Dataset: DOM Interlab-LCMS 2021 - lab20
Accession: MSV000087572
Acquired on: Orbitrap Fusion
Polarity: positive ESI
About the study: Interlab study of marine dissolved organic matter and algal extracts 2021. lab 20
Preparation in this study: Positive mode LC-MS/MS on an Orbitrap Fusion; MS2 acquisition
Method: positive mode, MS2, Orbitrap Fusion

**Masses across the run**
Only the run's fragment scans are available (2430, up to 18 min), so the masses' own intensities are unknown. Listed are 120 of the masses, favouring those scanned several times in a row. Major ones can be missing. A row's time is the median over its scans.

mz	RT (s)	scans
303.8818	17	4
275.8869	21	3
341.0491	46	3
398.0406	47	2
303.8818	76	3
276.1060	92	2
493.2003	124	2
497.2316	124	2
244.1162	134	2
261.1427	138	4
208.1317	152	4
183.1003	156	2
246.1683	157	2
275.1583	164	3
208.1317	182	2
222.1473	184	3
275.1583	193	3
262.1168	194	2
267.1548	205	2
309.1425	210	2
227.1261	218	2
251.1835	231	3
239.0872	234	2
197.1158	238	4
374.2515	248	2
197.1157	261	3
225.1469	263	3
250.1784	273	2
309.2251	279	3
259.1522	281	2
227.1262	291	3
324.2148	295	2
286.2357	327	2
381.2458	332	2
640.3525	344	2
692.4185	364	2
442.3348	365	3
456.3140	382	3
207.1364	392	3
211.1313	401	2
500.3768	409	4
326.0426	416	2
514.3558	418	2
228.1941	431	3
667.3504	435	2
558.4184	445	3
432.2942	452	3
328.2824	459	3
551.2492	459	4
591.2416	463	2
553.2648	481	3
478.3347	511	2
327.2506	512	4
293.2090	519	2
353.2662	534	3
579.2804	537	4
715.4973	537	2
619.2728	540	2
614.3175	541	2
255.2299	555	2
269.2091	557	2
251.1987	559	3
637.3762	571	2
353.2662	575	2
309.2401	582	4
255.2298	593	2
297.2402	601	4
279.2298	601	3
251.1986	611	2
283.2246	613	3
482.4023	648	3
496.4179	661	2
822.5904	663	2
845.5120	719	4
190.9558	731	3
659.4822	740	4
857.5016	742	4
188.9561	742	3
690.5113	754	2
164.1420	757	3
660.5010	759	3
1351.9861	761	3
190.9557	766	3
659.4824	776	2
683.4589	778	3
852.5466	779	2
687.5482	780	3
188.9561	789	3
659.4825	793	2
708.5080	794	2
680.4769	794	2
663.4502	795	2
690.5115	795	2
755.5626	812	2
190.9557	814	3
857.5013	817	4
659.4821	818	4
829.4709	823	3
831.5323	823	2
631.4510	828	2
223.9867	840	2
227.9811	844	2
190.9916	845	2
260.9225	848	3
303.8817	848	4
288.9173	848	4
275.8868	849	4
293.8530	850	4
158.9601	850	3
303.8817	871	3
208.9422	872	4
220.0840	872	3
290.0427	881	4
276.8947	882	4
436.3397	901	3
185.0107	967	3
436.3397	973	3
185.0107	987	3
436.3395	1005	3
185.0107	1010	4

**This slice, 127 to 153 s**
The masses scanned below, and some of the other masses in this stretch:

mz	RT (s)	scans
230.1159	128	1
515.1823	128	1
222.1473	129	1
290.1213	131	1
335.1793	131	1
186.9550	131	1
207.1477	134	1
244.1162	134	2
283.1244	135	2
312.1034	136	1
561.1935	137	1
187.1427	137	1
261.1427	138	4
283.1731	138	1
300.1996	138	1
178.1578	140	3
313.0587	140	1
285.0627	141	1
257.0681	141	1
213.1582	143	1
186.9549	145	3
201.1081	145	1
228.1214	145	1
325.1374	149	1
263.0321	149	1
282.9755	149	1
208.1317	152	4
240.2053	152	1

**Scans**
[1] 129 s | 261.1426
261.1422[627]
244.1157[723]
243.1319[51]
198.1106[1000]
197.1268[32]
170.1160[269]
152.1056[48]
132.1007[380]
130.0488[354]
[M+H]+ of C11H20N2O5; a weak lead is gamma-Glutamylleucine, CC(C)CC(NC(=O)CCC(N)C(=O)O)C(=O)O or something close to it.
Peak assignments: 130.0488 C5H8NO3+; 132.1007 C6H14NO2+; 152.1056 C9H14NO+; 170.1160 C9H16NO2+; 198.1106 C10H16NO3+; 243.1319 C11H19N2O4+; 244.1157 C11H18NO5+; 261.1422 precursor

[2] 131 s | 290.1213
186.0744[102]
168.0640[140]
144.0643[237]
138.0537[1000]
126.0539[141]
Composition C12H20NO7+; not identified further. Likely class: Organooxygen compounds.
Peak assignments: 126.0539 C6H8NO2+; 138.0537 C7H8NO2+; 144.0643 C6H10NO3+; 168.0640 C8H10NO3+; 186.0744 C8H12NO4+

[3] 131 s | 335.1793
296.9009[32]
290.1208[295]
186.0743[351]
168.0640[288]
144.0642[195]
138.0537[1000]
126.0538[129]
Best ion formula, uncertain: C14H27N2O7+.
Peak assignments: 126.0538 C6H8NO2+; 138.0537 C7H8NO2+; 144.0642 C6H10NO3+; 168.0640 C8H10NO3+; 186.0743 C8H12NO4+; 290.1208 C12H20NO7+

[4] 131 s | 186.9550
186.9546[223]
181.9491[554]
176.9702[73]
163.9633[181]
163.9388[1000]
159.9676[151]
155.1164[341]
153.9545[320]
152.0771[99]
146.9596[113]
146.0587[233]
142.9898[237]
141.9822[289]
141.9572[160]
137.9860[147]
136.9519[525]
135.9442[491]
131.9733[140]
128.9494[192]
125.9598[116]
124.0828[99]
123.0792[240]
Reads as inorganic or metal-containing ion.

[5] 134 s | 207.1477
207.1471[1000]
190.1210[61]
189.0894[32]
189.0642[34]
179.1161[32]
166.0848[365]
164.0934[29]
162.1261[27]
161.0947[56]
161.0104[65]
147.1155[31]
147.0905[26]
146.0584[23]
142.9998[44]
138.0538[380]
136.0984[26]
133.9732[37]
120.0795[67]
Best ion formula, uncertain: C12H19N2O+. The call may need more than this one scan.

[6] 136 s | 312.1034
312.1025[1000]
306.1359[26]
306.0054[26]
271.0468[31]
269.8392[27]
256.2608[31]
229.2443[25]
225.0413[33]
Composition C12H19NNaO7+; not identified further. Another ion of the same compound would help confirm this.

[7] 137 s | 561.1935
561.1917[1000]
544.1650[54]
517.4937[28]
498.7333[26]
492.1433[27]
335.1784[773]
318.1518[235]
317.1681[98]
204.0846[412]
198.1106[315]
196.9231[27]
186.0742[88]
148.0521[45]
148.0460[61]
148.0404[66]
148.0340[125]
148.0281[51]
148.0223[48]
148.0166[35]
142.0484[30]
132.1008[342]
Best ion formula, uncertain: C20H37N2O14S+.
Peak assignments: 132.1008 C6H14NO2+; 148.0223 C4H6NO5+; 148.0404 C5H10NO2S+; 186.0742 C8H12NO4+; 198.1106 C10H16NO3+; 204.0846 C8H14NO5+; 317.1681 C14H25N2O6+; 318.1518 C14H24NO7+; 335.1784 C14H27N2O7+; 544.1650 C20H34NO14S+; 561.1917 precursor

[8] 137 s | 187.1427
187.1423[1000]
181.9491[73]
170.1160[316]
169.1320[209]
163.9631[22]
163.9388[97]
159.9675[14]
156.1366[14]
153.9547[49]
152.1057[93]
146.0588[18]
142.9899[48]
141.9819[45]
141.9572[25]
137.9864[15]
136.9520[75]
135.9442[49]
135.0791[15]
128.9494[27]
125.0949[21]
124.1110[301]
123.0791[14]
Ion C9H19N2O2+, likely [M+H]+ of C9H18N2O2; structure open.
Peak assignments: 123.0791 C8H11O+; 124.1110 C8H14N+; 125.0949 C8H13O+; 152.1057 C9H14NO+; 169.1320 C9H17N2O+; 170.1160 C9H16NO2+; 187.1423 precursor

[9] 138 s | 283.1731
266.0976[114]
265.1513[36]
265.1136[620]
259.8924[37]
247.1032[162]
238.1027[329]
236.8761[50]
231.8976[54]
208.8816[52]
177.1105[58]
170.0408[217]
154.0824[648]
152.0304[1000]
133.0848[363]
Composition C12H27O7+; not identified further. A better scan would help confirm this.

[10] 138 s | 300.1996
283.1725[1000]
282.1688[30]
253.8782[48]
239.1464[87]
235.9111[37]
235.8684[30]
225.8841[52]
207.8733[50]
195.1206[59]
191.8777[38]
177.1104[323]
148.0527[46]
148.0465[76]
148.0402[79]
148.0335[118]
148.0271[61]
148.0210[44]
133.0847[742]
[M+NH4]+ of C12H26O7; best candidate, uncertain: Hexaethylene glycol, OCCOCCOCCOCCOCCOCCO. Likely class: Organooxygen compounds.
Candidates for C12H26O7 [M+NH4]+, with the chance of each: Hexaethylene glycol, OCCOCCOCCOCCOCCOCCO (0.56); something else (0.44)
Peak assignments: 133.0847 C6H13O3+; 195.1206 C8H19O5+; 239.1464 C10H23O6+; 283.1725 C12H27O7+

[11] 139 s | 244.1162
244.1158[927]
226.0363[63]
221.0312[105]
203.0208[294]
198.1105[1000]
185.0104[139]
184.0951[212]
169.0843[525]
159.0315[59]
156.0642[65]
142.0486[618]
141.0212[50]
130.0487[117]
Appears at about the same time as scan 1, and the two masses fit one molecule, C11H20N2O5, as [M+H]+ there and [M+H-NH3]+ here. That would make the ion C11H18NO5+.
Candidates, with the chance of each: CC(C)CC(C(=O)O)N1C(=O)CCC1C(=O)O as [M+H]+ (in silico) (0.08); CC(C)CC(C(=O)O)N1CC(C(=O)O)CC1=O as [M+H]+ (0.06); Leucinopine, CC(C)CC(NC(CCC(=O)O)C(=O)O)C(=O)O as [M+H-H2O]+ (0.05); something else (0.81)
Peak assignments: 130.0487 C5H8NO3+; 142.0486 C6H8NO3+; 156.0642 C7H10NO3+; 169.0843 C9H13O3+; 184.0951 C9H14NO3+; 198.1105 C10H16NO3+; 244.1158 precursor

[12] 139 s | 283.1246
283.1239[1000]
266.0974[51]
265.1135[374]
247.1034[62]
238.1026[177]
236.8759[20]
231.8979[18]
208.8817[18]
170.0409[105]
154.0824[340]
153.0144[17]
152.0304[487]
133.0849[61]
Appears at about the same time as scan 1, and together they fit one molecule, C11H20N2O5, as [M+H]+ there and [M+Na]+ here. [M+Na]+ of C11H20N2O5; a weak lead is gamma-Glutamylleucine, CC(C)CC(NC(=O)CCC(N)C(=O)O)C(=O)O or something close to it.
Candidates for C11H20N2O5 [M+Na]+, with the chance of each: gamma-Glutamylleucine, CC(C)CC(NC(=O)CCC(N)C(=O)O)C(=O)O (0.14); gamma-Glu-Ile, CCC(C)C(NC(=O)CCC(N)C(=O)O)C(=O)O (0.05); something else (0.81)
Peak assignments: 133.0849 C6H13O3+; 152.0304 C5H7NNaO3+; 154.0824 C6H13NNaO2+; 170.0409 C5H9NNaO4+; 238.1026 C10H17NNaO4+; 265.1135 C11H18N2NaO4+; 266.0974 C11H17NNaO5+; 283.1239 precursor

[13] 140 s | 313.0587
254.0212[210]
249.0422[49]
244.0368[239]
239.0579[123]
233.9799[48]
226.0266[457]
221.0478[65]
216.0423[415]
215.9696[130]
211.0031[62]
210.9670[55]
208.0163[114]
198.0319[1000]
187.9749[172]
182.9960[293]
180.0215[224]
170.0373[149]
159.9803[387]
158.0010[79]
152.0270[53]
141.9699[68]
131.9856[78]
Reads as iron adduct ion (FeC12H19NO5+).

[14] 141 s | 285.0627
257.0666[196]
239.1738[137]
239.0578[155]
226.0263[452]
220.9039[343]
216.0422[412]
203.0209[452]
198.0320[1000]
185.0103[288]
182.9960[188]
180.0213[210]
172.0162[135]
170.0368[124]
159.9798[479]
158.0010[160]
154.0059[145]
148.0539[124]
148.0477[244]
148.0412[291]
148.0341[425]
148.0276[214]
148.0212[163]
Reads as metal adduct ion.

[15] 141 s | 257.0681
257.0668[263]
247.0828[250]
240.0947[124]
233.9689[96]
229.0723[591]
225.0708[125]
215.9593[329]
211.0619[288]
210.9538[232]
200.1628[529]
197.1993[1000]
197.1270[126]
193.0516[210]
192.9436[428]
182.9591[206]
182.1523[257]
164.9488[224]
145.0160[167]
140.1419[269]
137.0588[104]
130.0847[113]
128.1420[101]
Precursor loses CO to 229.0723, CH2O2 to 211.0619, CH2O2 + H2O to 193.0516. By mass alone: 137.0588 C8H9O2+, 130.0847 C6H12NO2+.

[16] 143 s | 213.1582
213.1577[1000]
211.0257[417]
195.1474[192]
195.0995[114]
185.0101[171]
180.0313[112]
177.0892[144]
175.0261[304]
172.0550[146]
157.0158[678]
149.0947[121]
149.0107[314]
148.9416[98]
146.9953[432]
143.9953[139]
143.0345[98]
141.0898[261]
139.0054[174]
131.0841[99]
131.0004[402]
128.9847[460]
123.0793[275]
Best ion formula, uncertain: C11H21N2O2+. Much of the strong signal is not assigned to this ion.

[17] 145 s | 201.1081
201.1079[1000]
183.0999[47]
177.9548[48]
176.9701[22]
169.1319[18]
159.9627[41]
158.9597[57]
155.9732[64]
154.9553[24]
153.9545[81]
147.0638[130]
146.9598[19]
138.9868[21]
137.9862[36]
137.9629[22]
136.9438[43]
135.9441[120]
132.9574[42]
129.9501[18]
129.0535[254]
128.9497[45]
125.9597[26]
By mass alone: 129.0535 C6H9O3+.

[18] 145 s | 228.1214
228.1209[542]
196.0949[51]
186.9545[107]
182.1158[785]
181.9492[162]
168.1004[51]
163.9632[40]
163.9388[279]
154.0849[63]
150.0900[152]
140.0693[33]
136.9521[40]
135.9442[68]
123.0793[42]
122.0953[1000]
Ion C11H18NO4+, likely [M+H]+ of C11H17NO4; structure open.
Peak assignments: 122.0953 C8H12N+; 123.0793 C8H11O+; 150.0900 C9H12NO+; 154.0849 C8H12NO2+; 168.1004 C9H14NO2+; 182.1158 C10H16NO2+; 196.0949 C10H14NO3+; 228.1209 precursor

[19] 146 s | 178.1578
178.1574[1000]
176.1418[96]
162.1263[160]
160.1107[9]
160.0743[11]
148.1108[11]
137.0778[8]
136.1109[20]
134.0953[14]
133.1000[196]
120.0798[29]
Ion C12H20N+, likely [M+H]+ of C12H19N; structure open.
Candidates for C12H19N [M+H]+, with the chance of each: 2,6-Diisopropylaniline, CC(C)c1cccc(C(C)C)c1N (0.31); something else (0.69)
Peak assignments: 120.0798 C8H10N+; 133.1000 C10H13+; 134.0953 C9H12N+; 136.1109 C9H14N+; 148.1108 C10H14N+; 162.1263 C11H16N+; 178.1574 precursor

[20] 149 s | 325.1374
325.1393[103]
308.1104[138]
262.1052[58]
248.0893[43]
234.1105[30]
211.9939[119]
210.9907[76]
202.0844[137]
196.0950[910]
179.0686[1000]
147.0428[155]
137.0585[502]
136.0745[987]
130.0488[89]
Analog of Glutamyltyrosine (NC(CCC(O)=NC(Cc1ccc(O)cc1)C(=O)O)C(=O)O); mass difference +14.0157, +CH2. 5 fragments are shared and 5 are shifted. Formula C15H20N2O6, [M+H]+. Probably one more CH2 (methylated form or homolog); the site is not known. Treat the relationship as a lead only.
Peak assignments: 130.0488 C5H8NO3+; 136.0745 C8H10NO+; 137.0585 C8H9O2+; 147.0428 C9H7O2+; 179.0686 C10H11O3+; 196.0950 C10H14NO3+; 202.0844 C12H12NO2+; 248.0893 C13H14NO4+; 262.1052 C14H16NO4+; 308.1104 C15H18NO6+; 325.1393 precursor

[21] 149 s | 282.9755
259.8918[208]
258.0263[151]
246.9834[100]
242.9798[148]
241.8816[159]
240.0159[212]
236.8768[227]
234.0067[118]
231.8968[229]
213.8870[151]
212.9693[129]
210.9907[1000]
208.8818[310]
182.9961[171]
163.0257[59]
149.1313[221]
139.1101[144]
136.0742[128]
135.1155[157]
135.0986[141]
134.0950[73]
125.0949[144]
Not annotated.

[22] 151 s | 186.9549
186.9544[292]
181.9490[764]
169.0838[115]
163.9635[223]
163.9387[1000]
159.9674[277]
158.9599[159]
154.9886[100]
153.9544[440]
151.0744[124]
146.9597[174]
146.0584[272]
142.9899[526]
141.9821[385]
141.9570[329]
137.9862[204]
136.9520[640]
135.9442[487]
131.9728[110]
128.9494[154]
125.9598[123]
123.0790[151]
Reads as inorganic or metal-containing ion.

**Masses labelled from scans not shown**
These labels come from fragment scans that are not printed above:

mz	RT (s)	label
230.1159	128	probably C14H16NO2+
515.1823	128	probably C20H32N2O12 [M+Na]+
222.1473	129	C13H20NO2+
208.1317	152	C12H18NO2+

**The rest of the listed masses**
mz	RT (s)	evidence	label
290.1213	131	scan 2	C12H20NO7+
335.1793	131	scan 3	tentatively C14H27N2O7+
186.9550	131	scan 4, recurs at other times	probably an inorganic or metal-containing ion (perhaps background, or a peak's tail)
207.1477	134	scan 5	tentatively C12H19N2O+
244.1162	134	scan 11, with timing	probably [M+H-NH3]+ of the molecule that gives 261.1427 (tentatively gamma-Glutamylleucine or an isomer)
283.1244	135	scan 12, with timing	probably [M+Na]+ of the molecule that gives 261.1427 (tentatively gamma-Glutamylleucine or an isomer)
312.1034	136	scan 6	probably C12H19NNaO7+
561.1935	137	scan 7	tentatively C20H37N2O14S+
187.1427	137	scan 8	probably C9H18N2O2 [M+H]+
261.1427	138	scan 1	tentatively gamma-Glutamylleucine or an isomer, C11H20N2O5 [M+H]+
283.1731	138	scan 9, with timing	probably [M+H]+ of the molecule that gives 300.1996 (tentatively Hexaethylene glycol), usually a lab contaminant
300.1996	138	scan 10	tentatively Hexaethylene glycol, C12H26O7 [M+NH4]+, usually a lab contaminant
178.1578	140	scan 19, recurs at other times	probably C12H19N [M+H]+ (perhaps background, or a peak's tail)
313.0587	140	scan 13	probably an iron adduct ion
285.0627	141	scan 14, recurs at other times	probably a metal adduct ion (perhaps background, or a peak's tail)
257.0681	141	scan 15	unknown
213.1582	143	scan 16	tentatively C11H21N2O2+ (the spectrum may be mixed)
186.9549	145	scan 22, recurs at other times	probably an inorganic or metal-containing ion (perhaps background, or a peak's tail)
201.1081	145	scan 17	unknown
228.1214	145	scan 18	probably C11H17NO4 [M+H]+
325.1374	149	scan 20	probably C15H20N2O6 [M+H]+
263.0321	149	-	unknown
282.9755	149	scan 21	unknown
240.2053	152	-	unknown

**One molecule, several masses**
- At 138 s, 3 masses probably come from one molecule, tentatively gamma-Glutamylleucine or an isomer (C11H20N2O5): 261.1427 [M+H]+, 283.1244 [M+Na]+ and 244.1162 [M+H-NH3]+.
- At 138 s, 2 masses probably come from one molecule, tentatively Hexaethylene glycol (C12H26O7), usually a lab contaminant: 300.1996 [M+NH4]+ and 283.1731 [M+H]+.